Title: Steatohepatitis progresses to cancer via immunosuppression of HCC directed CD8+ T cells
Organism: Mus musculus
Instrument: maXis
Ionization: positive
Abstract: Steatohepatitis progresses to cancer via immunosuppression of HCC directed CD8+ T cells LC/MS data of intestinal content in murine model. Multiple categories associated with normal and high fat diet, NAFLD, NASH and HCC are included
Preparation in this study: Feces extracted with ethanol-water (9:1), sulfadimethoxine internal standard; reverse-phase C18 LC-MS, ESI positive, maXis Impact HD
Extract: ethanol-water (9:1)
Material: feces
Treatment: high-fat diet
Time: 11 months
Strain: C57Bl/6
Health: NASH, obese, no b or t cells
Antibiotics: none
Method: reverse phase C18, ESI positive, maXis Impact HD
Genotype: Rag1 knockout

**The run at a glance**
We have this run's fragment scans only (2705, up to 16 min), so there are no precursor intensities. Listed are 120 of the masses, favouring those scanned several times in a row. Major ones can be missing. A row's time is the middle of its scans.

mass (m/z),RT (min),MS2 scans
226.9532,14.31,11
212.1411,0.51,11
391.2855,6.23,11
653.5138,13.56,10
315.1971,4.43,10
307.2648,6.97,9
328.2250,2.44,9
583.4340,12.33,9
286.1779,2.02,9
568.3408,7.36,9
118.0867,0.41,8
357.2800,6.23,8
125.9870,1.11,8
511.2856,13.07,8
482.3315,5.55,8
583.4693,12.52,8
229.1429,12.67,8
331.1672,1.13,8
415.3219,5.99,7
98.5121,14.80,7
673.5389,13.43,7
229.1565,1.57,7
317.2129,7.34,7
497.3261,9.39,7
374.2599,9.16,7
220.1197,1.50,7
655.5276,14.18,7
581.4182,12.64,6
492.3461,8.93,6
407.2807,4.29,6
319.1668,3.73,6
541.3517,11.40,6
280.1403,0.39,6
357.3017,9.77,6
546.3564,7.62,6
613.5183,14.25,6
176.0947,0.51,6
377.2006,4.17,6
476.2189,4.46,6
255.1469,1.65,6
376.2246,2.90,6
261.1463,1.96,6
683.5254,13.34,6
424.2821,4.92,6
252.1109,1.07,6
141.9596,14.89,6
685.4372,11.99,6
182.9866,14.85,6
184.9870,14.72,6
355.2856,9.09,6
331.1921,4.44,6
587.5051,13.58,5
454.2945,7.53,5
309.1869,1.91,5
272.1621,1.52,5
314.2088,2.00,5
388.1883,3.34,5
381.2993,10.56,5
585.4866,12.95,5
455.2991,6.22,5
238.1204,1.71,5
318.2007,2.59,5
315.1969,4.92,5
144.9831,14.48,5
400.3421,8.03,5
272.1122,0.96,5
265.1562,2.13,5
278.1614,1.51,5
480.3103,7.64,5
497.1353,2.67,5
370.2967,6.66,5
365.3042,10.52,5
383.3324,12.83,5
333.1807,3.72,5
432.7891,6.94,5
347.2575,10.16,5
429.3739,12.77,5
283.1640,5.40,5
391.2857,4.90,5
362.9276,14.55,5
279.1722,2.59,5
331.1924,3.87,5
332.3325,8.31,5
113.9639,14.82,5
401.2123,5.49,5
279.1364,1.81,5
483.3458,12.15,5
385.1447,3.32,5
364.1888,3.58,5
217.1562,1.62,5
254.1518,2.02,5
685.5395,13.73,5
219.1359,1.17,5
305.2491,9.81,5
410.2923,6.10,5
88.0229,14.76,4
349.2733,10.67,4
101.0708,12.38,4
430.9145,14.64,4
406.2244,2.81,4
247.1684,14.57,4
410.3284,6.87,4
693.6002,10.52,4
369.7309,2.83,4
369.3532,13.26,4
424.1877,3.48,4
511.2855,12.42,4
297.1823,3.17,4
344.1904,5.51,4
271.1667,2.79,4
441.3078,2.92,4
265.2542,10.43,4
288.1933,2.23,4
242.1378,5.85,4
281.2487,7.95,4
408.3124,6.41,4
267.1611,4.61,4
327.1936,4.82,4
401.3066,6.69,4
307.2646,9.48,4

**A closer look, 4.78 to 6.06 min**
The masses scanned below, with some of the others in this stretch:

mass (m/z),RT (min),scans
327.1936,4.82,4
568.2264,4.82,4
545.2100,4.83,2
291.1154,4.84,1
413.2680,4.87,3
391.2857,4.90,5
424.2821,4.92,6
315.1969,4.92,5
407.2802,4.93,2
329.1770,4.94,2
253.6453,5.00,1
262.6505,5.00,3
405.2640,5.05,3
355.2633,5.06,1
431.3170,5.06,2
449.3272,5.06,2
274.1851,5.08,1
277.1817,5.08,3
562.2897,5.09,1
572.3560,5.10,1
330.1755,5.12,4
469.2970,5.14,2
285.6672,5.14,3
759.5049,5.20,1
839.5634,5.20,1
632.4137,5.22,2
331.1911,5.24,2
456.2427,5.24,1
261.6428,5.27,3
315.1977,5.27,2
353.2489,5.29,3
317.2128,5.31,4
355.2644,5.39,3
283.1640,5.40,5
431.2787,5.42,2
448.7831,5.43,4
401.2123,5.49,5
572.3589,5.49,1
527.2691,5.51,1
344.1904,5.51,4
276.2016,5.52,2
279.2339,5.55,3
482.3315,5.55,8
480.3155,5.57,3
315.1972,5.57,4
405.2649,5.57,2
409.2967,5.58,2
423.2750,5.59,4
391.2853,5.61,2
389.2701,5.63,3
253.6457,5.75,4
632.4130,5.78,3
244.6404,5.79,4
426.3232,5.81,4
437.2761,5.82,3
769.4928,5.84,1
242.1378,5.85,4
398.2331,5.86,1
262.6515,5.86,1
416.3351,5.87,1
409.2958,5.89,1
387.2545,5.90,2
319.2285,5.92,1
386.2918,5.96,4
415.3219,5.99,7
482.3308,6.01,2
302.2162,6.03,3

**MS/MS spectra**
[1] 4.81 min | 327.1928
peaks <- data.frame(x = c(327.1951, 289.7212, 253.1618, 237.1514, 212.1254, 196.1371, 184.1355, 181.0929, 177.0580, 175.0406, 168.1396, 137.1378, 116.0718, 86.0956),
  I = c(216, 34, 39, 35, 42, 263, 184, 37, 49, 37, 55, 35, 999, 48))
Ion C16H27N2O5+, likely [M+H]+ of C16H26N2O5; structure open. This scan alone may not settle the call. (p = 0.73).
Peaks:
- 116.0718 C5H10NO2+
- 168.1396 C10H18NO+
- 327.1951 precursor

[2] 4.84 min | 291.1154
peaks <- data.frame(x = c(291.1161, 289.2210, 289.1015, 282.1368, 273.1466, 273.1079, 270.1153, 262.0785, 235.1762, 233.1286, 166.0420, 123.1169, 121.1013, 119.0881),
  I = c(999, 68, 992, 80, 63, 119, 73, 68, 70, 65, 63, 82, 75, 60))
Ion formula probably C18H15N2O2+. This scan alone may not settle the call.

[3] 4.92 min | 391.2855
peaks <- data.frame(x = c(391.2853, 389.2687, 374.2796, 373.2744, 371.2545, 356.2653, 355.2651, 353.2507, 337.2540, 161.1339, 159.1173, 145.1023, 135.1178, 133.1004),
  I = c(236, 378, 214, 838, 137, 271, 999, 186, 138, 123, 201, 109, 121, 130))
Composition C24H39O4+; not identified further. (p = 1.00). Class: Steroids and steroid derivatives.
Peaks:
- 135.1178 C10H15+
- 145.1023 C11H13+
- 159.1173 C12H15+
- 161.1339 C12H17+
- 337.2540 C24H33O+ (3 H2O lost)
- 355.2651 C24H35O2+ (2 H2O lost)
- 373.2744 C24H37O3+ (H2O lost)
- 391.2853 precursor

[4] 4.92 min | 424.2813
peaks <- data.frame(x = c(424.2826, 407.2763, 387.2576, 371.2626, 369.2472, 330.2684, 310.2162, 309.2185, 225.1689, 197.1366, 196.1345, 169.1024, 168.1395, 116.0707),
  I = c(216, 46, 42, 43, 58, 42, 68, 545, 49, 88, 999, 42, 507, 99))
Ion C22H38N3O5+, likely [M+H]+ of C22H37N3O5; structure open. (p = 0.93).
Peaks:
- 116.0707 C5H10NO2+
- 168.1395 C10H18NO+
- 169.1024 C13H13+
- 196.1345 C11H18NO2+
- 309.2185 C17H29N2O3+
- 424.2826 precursor

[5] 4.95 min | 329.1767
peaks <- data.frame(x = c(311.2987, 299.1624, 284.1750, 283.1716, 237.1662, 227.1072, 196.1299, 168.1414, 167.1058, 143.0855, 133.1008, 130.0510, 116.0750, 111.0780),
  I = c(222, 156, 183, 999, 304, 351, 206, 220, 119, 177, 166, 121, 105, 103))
Composition C20H25O4+; not identified further. (p = 0.91).
Peaks:
- 143.0855 C11H11+
- 227.1072 C15H15O2+
- 237.1662 C18H21+ (C2H4O4 lost)
- 283.1716 C19H23O2+ (CH2O2 lost)

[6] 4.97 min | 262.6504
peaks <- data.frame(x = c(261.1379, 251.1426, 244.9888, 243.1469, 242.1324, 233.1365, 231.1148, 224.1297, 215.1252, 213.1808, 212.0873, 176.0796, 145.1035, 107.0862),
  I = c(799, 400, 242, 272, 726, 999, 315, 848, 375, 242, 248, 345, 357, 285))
No annotation.

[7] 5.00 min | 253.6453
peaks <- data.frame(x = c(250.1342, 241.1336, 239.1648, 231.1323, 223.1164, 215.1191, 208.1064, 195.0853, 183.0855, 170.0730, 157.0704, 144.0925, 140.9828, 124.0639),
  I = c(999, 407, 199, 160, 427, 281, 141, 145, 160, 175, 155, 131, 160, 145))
Unknown.

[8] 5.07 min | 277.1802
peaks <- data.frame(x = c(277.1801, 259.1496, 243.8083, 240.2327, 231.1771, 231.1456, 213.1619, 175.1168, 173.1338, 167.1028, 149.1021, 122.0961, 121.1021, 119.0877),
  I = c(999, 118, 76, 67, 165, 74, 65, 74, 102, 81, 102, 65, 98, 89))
Ion formula probably C17H25O3+.

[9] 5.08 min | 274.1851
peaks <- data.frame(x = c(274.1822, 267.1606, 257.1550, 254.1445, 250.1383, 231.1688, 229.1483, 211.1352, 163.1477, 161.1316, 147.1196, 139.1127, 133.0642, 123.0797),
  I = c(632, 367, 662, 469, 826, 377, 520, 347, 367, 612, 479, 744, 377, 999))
Unassigned.

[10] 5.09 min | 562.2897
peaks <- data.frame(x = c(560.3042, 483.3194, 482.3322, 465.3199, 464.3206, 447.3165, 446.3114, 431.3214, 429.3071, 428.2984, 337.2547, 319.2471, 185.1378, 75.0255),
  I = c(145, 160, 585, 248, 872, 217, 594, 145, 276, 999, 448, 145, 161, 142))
Ion formula probably C27H48NO7S2+. (p = 0.51).
Peaks:
- 185.1378 C11H21S+
- 319.2471 C21H35S+
- 337.2547 C24H33O+
- 429.3071 C24H45O4S+
- 431.3214 C24H47O4S+
- 446.3114 C23H44NO7+
- 464.3206 C27H46NO3S+ (H2O4S lost)
- 482.3322 C27H48NO4S+ (SO3 lost)
- 483.3194 C27H47O5S+ (HNO2S lost)

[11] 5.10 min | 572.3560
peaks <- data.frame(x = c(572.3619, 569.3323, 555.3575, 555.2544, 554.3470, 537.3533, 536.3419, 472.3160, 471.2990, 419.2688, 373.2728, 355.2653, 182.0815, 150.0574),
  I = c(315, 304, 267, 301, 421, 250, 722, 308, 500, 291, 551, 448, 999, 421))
Losses from the precursor: H2O to 554.3470.

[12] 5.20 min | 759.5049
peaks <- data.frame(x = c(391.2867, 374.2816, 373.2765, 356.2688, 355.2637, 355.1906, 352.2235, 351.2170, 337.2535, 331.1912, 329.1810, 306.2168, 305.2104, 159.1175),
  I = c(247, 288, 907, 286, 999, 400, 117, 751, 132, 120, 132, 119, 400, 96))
By mass alone: 159.1175 C12H15+. Candidate ion formulas, none certain: C42H72NaO10+, score 0.11.

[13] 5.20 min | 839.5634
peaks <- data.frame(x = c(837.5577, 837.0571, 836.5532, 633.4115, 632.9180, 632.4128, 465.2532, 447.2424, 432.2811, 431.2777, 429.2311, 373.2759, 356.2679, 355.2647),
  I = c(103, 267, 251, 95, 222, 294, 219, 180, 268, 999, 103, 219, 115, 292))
Composition C48H80NaO10+; not identified further. (p = 1.00). Class: Steroids and steroid derivatives.
Peaks:
- 373.2759 C24H37O3+
- 429.2311 C25H33O6+
- 447.2424 C25H35O7+
- 465.2532 C25H37O8+

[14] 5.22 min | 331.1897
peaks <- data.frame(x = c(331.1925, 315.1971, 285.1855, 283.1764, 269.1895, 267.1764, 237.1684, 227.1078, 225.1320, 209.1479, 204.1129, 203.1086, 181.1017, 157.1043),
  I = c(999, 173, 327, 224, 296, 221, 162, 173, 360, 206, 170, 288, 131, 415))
Composition C20H27O4+; not identified further. This scan alone may not settle the call.

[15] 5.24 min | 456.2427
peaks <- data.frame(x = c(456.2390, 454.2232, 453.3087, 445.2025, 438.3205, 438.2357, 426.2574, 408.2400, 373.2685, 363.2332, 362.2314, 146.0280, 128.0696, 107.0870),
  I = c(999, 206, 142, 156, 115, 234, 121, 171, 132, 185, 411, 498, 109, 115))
Losses from the precursor: CH4S to 408.2400. By mass alone: 107.0870 C8H11+.

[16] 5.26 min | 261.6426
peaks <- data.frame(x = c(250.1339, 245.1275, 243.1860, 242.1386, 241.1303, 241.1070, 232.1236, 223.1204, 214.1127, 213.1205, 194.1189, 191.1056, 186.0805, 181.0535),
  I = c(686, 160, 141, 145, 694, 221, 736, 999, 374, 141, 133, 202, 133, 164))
No annotation.

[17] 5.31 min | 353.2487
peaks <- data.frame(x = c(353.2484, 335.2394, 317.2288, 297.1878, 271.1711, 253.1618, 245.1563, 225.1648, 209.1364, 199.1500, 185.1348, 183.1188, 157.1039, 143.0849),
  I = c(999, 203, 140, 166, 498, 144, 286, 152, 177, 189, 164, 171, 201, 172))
Composition C24H33O2+; not identified further. (p = 1.00). Class: Steroids and steroid derivatives.
Peaks:
- 183.1188 C14H15+
- 199.1500 C15H19+
- 225.1648 C17H21+
- 245.1563 C16H21O2+
- 271.1711 C18H23O2+ (C6H10 lost)
- 297.1878 C20H25O2+ (C4H8 lost)
- 317.2288 C24H29+ (2 H2O lost)
- 335.2394 C24H31O+ (H2O lost)
- 353.2484 precursor

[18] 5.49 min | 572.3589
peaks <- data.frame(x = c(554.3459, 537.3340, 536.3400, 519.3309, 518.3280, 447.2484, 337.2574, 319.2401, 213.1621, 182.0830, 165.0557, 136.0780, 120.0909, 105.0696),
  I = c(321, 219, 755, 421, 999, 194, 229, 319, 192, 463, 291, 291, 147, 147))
[M+H]+ of C33H49NO7; a weak lead is Tyr-CA, CC(CCC(=O)NC(Cc1ccc(O)cc1)C(=O)O)C1CCC2C3C(O)CC4CC(O)CCC4(C)C3CC(O)C12C or something close to it.

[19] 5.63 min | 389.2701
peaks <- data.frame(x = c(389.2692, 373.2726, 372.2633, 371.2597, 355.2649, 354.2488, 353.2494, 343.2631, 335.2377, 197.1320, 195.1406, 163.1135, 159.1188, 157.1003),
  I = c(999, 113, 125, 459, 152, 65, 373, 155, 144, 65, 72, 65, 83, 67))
Composition C24H37O4+; not identified further. (p = 1.00). Class: Steroids and steroid derivatives.
Peaks:
- 163.1135 C11H15O+
- 335.2377 C24H31O+ (3 H2O lost)
- 343.2631 C23H35O2+ (CH2O2 lost)
- 353.2494 C24H33O2+ (2 H2O lost)
- 371.2597 C24H35O3+ (H2O lost)
- 389.2692 precursor

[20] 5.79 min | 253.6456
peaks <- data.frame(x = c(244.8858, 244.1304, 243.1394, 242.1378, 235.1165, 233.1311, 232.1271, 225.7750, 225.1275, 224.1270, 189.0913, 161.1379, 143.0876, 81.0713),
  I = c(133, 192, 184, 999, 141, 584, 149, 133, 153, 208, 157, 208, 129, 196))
Unassigned.

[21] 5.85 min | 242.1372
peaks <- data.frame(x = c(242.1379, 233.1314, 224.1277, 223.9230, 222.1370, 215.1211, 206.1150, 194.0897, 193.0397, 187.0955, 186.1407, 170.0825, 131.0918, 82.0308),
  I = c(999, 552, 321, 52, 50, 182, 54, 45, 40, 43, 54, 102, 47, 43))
Losses from the precursor: H2O to 224.1277. By mass alone: 170.0825 C8H12NO3+.

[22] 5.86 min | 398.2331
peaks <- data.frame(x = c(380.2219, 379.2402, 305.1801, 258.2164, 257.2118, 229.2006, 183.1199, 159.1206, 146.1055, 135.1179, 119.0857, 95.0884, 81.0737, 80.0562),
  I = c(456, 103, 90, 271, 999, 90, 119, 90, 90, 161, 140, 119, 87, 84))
Level 3: LPE 12:0 | C17H36NO7P | [M+H]+. The spectrum gives chain length, not branching or attachment site.
Peaks:
- 119.0857 C9H11+
- 135.1179 C10H15+
- 257.2118 C15H29O3+
- 380.2219 C17H35NO6P+ (H2O lost)

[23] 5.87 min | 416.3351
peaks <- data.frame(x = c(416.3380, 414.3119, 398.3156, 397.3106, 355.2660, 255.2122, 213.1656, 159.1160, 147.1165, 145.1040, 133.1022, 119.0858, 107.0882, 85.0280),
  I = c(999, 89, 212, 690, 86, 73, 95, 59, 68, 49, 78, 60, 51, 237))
By mass alone: 133.1022 C10H13+, 119.0858 C9H11+.

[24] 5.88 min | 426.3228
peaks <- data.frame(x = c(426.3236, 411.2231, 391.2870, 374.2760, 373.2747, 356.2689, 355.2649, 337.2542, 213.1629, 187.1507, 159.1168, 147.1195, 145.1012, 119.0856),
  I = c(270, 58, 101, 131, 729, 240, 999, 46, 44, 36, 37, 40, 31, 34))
Neutral formula C24H40O5 ([M+NH4]+); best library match cholic acid, SMILES CC(CCC(=O)O)C1CCC2C3C(O)CC4CC(O)CCC4(C)C3CC(O)C12C. (Lipids and lipid-like molecules > Steroids and steroid derivatives).
Peaks:
- 119.0856 C9H11+
- 145.1012 C11H13+
- 159.1168 C12H15+
- 337.2542 C24H33O+
- 355.2649 C24H35O2+
- 373.2747 C24H37O3+ (2 H2O + NH3 lost)
- 391.2870 C24H39O4+ (H2O + NH3 lost)
- 426.3236 precursor

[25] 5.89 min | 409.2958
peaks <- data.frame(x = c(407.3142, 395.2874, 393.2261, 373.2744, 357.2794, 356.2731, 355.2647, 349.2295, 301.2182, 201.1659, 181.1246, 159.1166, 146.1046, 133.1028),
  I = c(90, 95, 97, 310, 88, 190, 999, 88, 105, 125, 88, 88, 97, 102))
Composition C24H41O5+; not identified further. (p = 0.99). Class: Steroids and steroid derivatives.
Peaks:
- 133.1028 C10H13+
- 201.1659 C15H21+
- 355.2647 C24H35O2+ (3 H2O lost)
- 356.2731 C24H36O2+•
- 373.2744 C24H37O3+ (2 H2O lost)
Chance of each structure for C24H40O5 [M+H]+:
- Muricholic acid, CC(CCC(=O)O)C1CCC2C3C(O)C(O)C4CC(O)CCC4(C)C3CCC12C (0.10)
- cholic acid, CC(CCC(=O)O)C1CCC2C3C(O)CC4CC(O)CCC4(C)C3CC(O)C12C (0.05)
- CC(CCC(=O)O)C1CCC2C3CC(O)C4C(O)CCCC4(C)C3CC(O)C12C (0.03)
- CC(CCC(=O)O)C1CC(O)C2C3CCC4CC(O)CCC4(C)C3C(O)CC12C (0.03)
- other (0.79)

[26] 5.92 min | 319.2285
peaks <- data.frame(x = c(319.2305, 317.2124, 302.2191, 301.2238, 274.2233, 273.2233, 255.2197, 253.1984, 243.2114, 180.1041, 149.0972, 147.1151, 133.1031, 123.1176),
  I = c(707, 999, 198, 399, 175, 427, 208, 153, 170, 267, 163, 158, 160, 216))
Composition C20H31O3+; not identified further.

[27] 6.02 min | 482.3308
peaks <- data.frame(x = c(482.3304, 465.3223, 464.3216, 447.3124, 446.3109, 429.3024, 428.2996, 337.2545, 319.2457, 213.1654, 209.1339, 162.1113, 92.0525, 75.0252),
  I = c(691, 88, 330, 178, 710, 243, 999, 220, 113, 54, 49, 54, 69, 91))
[M+H]+ of C27H47NO4S; a weak lead is CSCCNC(=O)CCC(C)C1CCC2C3C(O)CC4CC(O)CCC4(C)C3CC(O)C12C or something close to it. (p = 0.52). Class: Steroids and steroid derivatives.
Peaks:
- 92.0525 C3H10NS+
- 209.1339 C16H17+
- 213.1654 C16H21+
- 337.2545 C24H33O+
- 428.2996 C27H42NOS+ (3 H2O lost)
- 446.3109 C27H44NO2S+ (2 H2O lost)
- 464.3216 C27H46NO3S+ (H2O lost)
- 482.3304 precursor
Chance of each structure for C27H47NO4S [M+H]+:
- CSCCNC(=O)CCC(C)C1CCC2C3C(O)CC4CC(O)CCC4(C)C3CC(O)C12C (0.41)
- CSCCNC(=O)CCC(C)C1CCC2C3C(O)C(O)C4CC(O)CCC4(C)C3CCC12C (0.12)
- other (0.47)

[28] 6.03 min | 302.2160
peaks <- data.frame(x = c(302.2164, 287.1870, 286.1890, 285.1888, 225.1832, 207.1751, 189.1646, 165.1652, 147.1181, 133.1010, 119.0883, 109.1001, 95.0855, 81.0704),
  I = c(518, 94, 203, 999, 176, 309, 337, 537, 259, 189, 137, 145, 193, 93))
Composition C16H32NO2S+; not identified further. (p = 0.97).
Peaks:
- 81.0704 C6H9+
- 95.0855 C7H11+
- 133.1010 C10H13+
- 147.1181 C11H15+
- 165.1652 C12H21+
- 189.1646 C14H21+
- 207.1751 C14H23O+
- 285.1888 C16H29O2S+ (NH3 lost)
- 302.2164 precursor

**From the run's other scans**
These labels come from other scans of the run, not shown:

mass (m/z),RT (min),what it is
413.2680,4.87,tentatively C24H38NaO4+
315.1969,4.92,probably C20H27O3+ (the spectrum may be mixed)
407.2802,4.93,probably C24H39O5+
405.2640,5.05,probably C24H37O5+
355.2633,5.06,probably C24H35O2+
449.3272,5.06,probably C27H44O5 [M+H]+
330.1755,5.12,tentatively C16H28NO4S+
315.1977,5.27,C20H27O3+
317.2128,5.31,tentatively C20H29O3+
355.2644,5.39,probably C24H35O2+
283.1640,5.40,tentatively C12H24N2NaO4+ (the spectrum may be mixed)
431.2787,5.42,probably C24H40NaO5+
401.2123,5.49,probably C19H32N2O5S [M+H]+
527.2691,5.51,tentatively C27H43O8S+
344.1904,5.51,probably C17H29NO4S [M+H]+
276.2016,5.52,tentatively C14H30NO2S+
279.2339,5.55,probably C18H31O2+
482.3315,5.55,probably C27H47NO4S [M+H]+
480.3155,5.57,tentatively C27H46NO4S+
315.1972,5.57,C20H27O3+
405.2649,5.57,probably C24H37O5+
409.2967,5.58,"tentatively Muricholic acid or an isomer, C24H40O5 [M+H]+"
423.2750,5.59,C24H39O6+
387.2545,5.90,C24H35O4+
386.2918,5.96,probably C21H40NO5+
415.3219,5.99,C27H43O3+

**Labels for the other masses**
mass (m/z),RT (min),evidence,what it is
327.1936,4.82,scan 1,probably C16H26N2O5 [M+H]+
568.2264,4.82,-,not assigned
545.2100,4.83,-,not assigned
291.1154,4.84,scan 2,tentatively C18H15N2O2+
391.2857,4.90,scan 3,C24H39O4+
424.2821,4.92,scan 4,probably C22H37N3O5 [M+H]+
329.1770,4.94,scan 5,C20H25O4+
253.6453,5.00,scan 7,not assigned
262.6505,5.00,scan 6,not assigned
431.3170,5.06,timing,probably [M+H-H2O]+ of the molecule that gives 449.3272 (C27H44O5)
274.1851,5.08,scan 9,not assigned
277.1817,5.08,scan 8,tentatively C17H25O3+
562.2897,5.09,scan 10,tentatively C27H48NO7S2+
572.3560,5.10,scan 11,not assigned
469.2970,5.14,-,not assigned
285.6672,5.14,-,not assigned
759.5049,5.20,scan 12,not assigned
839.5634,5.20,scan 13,C48H80NaO10+
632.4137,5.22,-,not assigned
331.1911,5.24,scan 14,probably C20H27O4+
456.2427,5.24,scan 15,not assigned
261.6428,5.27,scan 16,not assigned
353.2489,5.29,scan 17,C24H33O2+
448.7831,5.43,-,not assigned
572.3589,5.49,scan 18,"tentatively Tyr-CA or an isomer, C33H49NO7 [M+H]+"
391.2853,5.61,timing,probably [M+H-H2O]+ of the molecule that gives 409.2967 (tentatively Muricholic acid or an isomer)
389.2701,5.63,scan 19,C24H37O4+
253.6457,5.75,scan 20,not assigned
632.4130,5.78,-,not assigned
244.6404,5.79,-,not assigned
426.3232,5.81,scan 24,"putatively cholic acid, C24H40O5 [M+NH4]+"
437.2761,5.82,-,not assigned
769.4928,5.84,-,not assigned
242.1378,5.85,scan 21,not assigned
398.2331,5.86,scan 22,"LPE 12:0, C17H36NO7P [M+H]+"
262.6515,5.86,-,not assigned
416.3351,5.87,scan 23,not assigned
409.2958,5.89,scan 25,C24H41O5+
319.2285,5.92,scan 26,probably C20H31O3+
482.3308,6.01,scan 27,"tentatively CSCCNC(=O)CCC(C)C1CCC2C3C(O)CC4CC(O)CCC4(C)C3CC(O)C12C or an isomer, C27H47NO4S [M+H]+"
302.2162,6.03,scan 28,C16H32NO2S+

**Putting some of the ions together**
- At 5.06 min, 2 masses probably come from one molecule, C27H44O5: 449.3272 [M+H]+ and 431.3170 [M+H-H2O]+.
- At 5.58 min, 2 masses probably come from one molecule, tentatively Muricholic acid or an isomer (C24H40O5): 409.2967 [M+H]+ and 391.2853 [M+H-H2O]+.